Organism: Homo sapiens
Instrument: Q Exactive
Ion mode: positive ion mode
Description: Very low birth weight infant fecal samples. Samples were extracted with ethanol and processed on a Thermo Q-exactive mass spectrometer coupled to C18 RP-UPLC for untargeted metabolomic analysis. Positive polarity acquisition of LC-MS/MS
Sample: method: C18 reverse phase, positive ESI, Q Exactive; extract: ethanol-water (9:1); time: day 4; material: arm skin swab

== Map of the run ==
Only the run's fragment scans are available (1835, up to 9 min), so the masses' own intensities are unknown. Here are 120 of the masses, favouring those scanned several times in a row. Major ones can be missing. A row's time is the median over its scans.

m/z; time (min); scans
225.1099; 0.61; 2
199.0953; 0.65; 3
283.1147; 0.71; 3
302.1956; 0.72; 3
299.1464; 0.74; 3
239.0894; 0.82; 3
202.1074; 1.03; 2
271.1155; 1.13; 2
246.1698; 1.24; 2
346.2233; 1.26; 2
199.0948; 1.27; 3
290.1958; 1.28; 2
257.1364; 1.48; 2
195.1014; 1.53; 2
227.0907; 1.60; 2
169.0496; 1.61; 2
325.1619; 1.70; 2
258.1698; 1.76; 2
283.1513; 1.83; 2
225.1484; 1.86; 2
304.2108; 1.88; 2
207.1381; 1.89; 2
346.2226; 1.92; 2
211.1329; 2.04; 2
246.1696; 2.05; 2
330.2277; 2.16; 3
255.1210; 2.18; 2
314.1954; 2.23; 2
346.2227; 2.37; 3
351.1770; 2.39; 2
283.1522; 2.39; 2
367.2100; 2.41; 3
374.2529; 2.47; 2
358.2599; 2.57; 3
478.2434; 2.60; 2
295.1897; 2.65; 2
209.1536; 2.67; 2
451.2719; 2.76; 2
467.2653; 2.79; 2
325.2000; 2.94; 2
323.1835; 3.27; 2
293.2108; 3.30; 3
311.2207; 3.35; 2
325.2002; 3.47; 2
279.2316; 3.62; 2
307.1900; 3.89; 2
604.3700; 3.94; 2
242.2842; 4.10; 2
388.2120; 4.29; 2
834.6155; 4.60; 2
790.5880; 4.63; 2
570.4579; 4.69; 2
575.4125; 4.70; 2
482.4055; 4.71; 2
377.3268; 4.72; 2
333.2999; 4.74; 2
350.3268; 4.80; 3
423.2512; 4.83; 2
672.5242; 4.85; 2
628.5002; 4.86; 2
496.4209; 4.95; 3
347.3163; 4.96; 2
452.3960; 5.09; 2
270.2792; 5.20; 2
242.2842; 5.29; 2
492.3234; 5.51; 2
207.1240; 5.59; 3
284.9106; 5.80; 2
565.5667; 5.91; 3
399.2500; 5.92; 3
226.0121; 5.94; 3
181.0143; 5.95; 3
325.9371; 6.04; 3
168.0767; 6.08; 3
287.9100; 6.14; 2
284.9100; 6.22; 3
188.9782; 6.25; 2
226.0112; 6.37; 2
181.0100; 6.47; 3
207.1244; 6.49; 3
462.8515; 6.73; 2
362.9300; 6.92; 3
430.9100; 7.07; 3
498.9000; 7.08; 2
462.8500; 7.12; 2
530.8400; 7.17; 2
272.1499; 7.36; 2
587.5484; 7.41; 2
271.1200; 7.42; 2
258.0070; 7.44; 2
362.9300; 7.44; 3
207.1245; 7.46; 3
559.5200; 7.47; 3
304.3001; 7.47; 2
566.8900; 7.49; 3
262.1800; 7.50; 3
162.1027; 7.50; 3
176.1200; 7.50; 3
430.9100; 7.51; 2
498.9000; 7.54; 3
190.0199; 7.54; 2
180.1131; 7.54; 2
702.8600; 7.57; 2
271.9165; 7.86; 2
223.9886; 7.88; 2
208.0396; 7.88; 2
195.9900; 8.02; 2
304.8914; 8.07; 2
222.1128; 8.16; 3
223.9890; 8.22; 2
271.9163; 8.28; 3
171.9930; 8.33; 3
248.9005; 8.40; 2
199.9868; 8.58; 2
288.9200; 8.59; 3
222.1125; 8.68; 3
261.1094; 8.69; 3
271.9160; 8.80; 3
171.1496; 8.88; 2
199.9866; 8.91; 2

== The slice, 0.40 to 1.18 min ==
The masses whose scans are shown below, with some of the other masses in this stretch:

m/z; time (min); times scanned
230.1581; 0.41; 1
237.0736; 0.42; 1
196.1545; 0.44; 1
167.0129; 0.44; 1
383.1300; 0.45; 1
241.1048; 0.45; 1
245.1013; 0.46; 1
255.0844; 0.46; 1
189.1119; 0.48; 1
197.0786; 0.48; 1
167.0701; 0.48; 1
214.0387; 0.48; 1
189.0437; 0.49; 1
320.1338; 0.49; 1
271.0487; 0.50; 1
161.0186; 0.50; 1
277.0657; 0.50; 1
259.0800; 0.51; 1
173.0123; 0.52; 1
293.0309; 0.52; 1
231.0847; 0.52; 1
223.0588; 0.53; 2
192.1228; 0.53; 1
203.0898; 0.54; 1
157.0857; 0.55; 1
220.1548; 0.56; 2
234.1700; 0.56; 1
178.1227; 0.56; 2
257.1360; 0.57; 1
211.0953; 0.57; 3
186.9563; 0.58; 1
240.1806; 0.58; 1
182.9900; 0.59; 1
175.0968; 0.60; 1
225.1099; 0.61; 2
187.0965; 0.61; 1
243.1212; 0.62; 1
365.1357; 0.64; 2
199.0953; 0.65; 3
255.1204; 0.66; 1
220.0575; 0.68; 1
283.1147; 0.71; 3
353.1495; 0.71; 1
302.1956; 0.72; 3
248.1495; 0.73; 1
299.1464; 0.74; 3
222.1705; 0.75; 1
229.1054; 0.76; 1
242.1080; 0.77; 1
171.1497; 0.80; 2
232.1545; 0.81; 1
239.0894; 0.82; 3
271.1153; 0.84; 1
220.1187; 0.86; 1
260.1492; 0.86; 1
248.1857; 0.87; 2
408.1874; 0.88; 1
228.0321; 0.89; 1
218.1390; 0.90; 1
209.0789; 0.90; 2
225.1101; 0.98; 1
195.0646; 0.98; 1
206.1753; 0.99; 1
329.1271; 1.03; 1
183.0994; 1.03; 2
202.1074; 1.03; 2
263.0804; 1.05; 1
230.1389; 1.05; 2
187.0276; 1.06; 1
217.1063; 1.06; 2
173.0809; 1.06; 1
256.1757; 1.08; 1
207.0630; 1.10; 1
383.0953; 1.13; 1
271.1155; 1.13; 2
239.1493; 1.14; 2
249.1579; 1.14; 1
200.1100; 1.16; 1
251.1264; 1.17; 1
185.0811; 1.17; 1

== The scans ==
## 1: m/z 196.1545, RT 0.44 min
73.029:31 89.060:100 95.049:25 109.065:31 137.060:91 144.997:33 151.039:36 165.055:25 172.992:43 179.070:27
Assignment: Ion formula probably C8H22NO4+. Much of the strong signal is not assigned to this ion.

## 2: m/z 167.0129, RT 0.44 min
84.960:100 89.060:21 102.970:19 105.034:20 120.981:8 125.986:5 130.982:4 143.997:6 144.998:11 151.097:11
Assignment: Reads as inorganic or metal-containing ion.

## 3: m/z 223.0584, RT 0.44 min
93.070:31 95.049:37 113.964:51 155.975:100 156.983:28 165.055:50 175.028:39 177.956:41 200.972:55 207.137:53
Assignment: Fragments with one fitting formula: 95.049 C6H7O+, 93.070 C7H9+.

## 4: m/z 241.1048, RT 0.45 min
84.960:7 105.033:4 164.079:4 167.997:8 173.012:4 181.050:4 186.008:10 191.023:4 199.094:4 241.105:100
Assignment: Ion formula probably C10H18NaO5+. This ion alone may not settle the call.

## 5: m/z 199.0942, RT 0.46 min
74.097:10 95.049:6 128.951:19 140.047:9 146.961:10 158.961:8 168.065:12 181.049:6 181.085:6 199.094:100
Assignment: Ion C8H16NaO4+, likely [M+Na]+ of C8H16O4; structure open.

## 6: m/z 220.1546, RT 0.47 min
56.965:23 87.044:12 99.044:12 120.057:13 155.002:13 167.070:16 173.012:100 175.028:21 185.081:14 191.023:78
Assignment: Composition C10H22NO4+; not identified further. This scan alone may not settle the call. Much of the strong signal is not assigned to this ion.

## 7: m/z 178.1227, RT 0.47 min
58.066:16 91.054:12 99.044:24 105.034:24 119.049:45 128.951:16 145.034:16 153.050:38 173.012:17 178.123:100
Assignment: [M]+ of C11H16NO, probably trimethyl(phenacyl)azanium, C[N+](C)(C)CC(=O)c1ccccc1.

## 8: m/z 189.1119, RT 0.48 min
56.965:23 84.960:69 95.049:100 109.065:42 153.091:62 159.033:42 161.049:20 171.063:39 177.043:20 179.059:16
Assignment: Ion C9H17O4+, likely [M+H]+ of C9H16O4; structure open.

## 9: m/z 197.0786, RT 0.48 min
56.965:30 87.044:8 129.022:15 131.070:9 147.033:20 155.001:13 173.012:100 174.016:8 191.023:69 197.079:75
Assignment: Ion formula probably C8H14NaO4+. This scan alone may not settle the call. Much of the strong signal is not assigned to this ion.

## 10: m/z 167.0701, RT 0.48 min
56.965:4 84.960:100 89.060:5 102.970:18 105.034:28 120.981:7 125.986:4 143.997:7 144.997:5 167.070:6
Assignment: Ion C9H11O3+, likely [M+H]+ of C9H10O3; structure open. Much of the strong signal is not assigned to this ion.

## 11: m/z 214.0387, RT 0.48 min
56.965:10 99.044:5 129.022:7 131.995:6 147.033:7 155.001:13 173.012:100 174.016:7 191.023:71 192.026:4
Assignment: Reads as metal adduct ion.

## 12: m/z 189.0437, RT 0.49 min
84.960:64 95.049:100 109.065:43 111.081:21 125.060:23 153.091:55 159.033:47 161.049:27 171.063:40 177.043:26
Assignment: Neutral losses: CO to 161.049, CH2O to 159.033. Fragments with one fitting formula: 125.060 C7H9O2+, 111.081 C7H11O+, 109.065 C7H9O+, 95.049 C6H7O+.

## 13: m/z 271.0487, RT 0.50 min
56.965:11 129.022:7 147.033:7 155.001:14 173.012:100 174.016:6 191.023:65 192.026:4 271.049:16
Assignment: Reads as metal adduct ion.

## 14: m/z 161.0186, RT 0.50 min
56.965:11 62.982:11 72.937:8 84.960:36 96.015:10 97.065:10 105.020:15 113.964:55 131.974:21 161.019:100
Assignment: Unassigned.

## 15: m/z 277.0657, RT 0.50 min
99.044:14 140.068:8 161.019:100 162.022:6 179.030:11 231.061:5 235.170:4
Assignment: Ranked ion formulas (unconfirmed): C9H13N2O8+, score 0.70; C11H18O4PS+, score 0.20. Top candidate: [M+H]+ of C9H12N2O8. Fragments with one fitting formula: 99.044 C5H7O2+.

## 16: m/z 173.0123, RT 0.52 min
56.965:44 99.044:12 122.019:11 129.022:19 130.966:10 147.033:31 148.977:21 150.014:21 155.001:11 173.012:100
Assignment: Neutral losses: H2O to 155.001, C3H6 to 130.966, CO2 to 129.022. Fragments with one fitting formula: 99.044 C5H7O2+.

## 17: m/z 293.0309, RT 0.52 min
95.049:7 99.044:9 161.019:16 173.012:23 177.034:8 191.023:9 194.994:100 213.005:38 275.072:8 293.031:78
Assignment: Fragments with one fitting formula: 99.044 C5H7O2+.

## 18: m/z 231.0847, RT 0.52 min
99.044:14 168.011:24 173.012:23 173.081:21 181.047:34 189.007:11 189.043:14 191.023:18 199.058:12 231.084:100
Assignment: Composition C8H16NaO6+; not identified further. This scan alone may not settle the call.

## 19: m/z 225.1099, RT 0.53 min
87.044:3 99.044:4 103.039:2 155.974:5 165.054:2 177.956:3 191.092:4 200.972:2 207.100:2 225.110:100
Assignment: Ion C10H18NaO4+, likely [M+Na]+ of C10H18O4; structure open.

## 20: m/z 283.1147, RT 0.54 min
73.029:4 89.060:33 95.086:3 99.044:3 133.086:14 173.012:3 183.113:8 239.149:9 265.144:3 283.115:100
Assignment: Ion formula probably C12H20NaO6+.

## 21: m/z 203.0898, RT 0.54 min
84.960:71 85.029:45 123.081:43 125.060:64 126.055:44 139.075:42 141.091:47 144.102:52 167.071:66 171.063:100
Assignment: Composition C7H16NaO5+; not identified further. This scan alone may not settle the call.

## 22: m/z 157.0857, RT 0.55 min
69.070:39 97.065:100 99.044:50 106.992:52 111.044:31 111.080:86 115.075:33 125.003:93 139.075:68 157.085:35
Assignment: Ion C8H13O3+, likely [M+H]+ of C8H12O3; structure open.
Candidates for C8H12O3 [M+H]+, with the chance of each: 6-(2-oxopropyl)oxan-2-one, CC(=O)CC1CCCC(=O)O1: 4%; 5-butanoyloxolan-2-one, CCCC(=O)C1CCC(=O)O1: 4%; 3-(3-oxobutyl)oxolan-2-one, CC(=O)CCC1CCOC1=O: 3%; something else: 89%

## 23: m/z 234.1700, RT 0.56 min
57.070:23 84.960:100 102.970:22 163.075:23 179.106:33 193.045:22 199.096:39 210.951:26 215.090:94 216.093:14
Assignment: Ion formula probably C11H24NO4+. This scan alone may not settle the call. Much of the strong signal is not assigned to this ion.

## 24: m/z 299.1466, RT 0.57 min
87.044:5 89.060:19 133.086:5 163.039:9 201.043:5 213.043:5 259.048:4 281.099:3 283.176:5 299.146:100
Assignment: Ion C13H24NaO6+, likely [M+Na]+ of C13H24O6; structure open.

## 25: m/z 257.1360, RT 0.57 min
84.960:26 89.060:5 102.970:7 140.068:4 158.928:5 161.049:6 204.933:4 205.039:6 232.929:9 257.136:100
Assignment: Ion formula probably C11H22NaO5+. This ion alone may not settle the call.

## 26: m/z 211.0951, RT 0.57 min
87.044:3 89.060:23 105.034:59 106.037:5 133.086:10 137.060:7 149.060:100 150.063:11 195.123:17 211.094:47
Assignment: Ion formula probably C9H16NaO4+. This spectrum alone may not be enough to confirm it.

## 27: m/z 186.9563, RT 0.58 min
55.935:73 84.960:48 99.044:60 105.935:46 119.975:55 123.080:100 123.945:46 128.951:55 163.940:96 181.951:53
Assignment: Reads as inorganic or metal-containing ion.

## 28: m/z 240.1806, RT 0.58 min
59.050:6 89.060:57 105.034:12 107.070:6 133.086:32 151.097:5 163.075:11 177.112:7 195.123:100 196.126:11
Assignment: [M+NH4]+ of C10H22O5, probably 3,6,9,12-Tetraoxatetradecan-1-ol, CCOCCOCCOCCOCCO. Class: Organooxygen compounds.
Candidates for C10H22O5 [M+NH4]+, with the chance of each: 3,6,9,12-Tetraoxatetradecan-1-ol, CCOCCOCCOCCOCCO: 72%; something else: 28%

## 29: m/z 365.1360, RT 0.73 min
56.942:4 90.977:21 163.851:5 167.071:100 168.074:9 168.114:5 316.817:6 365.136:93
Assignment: Composition C20H22NaO5+; not identified further. This ion alone may not settle the call.

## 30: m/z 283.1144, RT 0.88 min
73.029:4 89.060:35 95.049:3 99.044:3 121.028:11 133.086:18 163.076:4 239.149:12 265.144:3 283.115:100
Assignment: Ion formula probably C12H20NaO6+.

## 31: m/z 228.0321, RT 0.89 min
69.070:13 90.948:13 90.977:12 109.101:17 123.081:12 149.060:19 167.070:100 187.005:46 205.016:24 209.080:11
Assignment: Fragments with one fitting formula: 69.070 C5H9+.

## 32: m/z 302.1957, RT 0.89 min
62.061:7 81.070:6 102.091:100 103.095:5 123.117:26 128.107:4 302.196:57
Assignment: [M+H]+ of C15H27NO5; best candidate, uncertain: CC1(C)CC(OC(=O)CCC(=O)O)CC(C)(C)N1CCO.
Candidates for C15H27NO5 [M+H]+, with the chance of each: CC1(C)CC(OC(=O)CCC(=O)O)CC(C)(C)N1CCO: 66%; CC1(C)CC(O)CC(C)(C)N1CCOC(=O)CCC(=O)O: 5%; CCON1C(C)(C)CC(OC(=O)CCC(=O)O)CC1(C)C: 4%; CC(O)N1C(C)(C)CC(OC(=O)CCC(=O)O)CC1(C)C: 3%; something else: 22%

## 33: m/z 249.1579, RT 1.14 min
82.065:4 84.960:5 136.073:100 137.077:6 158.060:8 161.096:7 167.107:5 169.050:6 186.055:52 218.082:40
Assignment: Composition C12H22N2NaO2+; not identified further. This ion alone may not settle the call.

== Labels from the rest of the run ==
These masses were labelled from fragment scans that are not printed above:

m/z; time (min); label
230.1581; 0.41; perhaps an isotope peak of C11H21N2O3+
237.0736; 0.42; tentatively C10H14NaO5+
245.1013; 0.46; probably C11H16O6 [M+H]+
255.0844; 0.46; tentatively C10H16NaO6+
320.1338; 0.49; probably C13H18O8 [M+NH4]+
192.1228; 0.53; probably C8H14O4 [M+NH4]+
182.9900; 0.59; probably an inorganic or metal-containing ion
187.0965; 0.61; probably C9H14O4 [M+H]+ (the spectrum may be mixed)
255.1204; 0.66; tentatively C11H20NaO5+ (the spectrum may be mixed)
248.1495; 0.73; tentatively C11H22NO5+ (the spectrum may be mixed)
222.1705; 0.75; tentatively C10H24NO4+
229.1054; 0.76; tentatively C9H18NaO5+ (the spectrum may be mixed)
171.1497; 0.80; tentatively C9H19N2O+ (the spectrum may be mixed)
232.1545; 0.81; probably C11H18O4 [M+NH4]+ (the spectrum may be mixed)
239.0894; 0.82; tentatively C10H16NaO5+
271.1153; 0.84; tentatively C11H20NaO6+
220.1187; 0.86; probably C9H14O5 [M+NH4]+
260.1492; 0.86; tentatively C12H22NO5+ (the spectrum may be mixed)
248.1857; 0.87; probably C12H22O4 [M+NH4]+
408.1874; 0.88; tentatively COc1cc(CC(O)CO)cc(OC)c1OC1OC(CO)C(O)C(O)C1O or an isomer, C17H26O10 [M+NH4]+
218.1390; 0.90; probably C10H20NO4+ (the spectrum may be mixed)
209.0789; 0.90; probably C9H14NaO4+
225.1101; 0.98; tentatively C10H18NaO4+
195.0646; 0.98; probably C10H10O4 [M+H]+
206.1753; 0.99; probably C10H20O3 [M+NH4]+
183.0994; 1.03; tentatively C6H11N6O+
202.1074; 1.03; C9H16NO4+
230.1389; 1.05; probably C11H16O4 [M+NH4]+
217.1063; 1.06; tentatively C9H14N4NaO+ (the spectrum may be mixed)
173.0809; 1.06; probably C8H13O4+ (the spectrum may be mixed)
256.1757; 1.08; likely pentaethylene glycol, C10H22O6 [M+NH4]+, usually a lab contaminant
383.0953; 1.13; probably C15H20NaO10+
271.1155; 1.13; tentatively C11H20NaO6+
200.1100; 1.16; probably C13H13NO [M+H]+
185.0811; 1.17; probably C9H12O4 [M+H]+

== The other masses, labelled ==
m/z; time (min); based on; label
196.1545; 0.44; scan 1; tentatively C8H22NO4+ (the spectrum may be mixed)
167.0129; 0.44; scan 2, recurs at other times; probably an inorganic or metal-containing ion (perhaps background, or a peak's tail)
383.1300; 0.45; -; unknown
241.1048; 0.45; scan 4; tentatively C10H18NaO5+
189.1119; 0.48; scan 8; probably C9H16O4 [M+H]+
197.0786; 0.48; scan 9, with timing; probably [M+Na]+ of the molecule that gives 192.1228 (C8H14O4)
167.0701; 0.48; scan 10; probably C9H10O3 [M+H]+ (the spectrum may be mixed)
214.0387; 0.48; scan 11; probably a metal adduct ion
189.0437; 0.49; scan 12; unknown
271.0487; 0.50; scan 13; probably a metal adduct ion
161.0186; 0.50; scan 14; unknown
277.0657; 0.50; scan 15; unknown
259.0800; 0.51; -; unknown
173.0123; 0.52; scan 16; unknown
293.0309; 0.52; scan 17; unknown
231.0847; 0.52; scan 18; probably C8H16NaO6+
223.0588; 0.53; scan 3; unknown
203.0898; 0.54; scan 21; probably C7H16NaO5+
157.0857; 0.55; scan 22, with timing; probably [M+H-H2O]+ of the molecule that gives 192.1228 (C8H14O4)
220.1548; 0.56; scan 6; probably C10H22NO4+ (the spectrum may be mixed)
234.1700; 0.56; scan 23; tentatively C11H24NO4+ (the spectrum may be mixed)
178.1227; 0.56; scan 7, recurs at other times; likely trimethyl(phenacyl)azanium, C11H16NO [M]+ (perhaps background, or a peak's tail)
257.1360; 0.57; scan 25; tentatively C11H22NaO5+
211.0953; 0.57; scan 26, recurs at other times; tentatively C9H16NaO4+ (perhaps background, or a peak's tail)
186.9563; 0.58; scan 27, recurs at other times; probably an inorganic or metal-containing ion (perhaps background, or a peak's tail)
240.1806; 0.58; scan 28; likely 3,6,9,12-Tetraoxatetradecan-1-ol, C10H22O5 [M+NH4]+, usually a lab contaminant
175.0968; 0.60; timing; probably [M+H]+ of the molecule that gives 192.1228 (C8H14O4)
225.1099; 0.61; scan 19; probably C10H18O4 [M+Na]+
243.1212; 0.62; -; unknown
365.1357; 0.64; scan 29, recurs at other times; probably C20H22NaO5+ (perhaps background, or a peak's tail)
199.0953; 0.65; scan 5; probably C8H16O4 [M+Na]+
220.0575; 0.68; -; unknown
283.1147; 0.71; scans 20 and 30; tentatively C12H20NaO6+
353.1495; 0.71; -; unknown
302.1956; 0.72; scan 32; tentatively CC1(C)CC(OC(=O)CCC(=O)O)CC(C)(C)N1CCO, C15H27NO5 [M+H]+, usually a lab contaminant
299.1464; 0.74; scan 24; probably C13H24O6 [M+Na]+
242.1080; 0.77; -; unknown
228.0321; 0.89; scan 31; unknown
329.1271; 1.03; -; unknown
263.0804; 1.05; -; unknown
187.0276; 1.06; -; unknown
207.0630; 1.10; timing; probably [M+Na]+ of the molecule that gives 185.0811 (C9H12O4)
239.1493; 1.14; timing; probably [M+H]+ of the molecule that gives 256.1757 (likely pentaethylene glycol), usually a lab contaminant
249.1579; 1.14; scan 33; probably C12H22N2NaO2+
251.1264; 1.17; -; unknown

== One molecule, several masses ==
- At 0.53 min, 4 masses probably come from one molecule, C8H14O4: 192.1228 [M+NH4]+, 175.0968 [M+H]+, 197.0786 [M+Na]+ and 157.0857 [M+H-H2O]+.
- At 1.08 min, 2 masses probably come from one molecule, likely pentaethylene glycol (C10H22O6), usually a lab contaminant: 256.1757 [M+NH4]+ and 239.1493 [M+H]+.
- At 1.17 min, 2 masses probably come from one molecule, C9H12O4: 185.0811 [M+H]+ and 207.0630 [M+Na]+.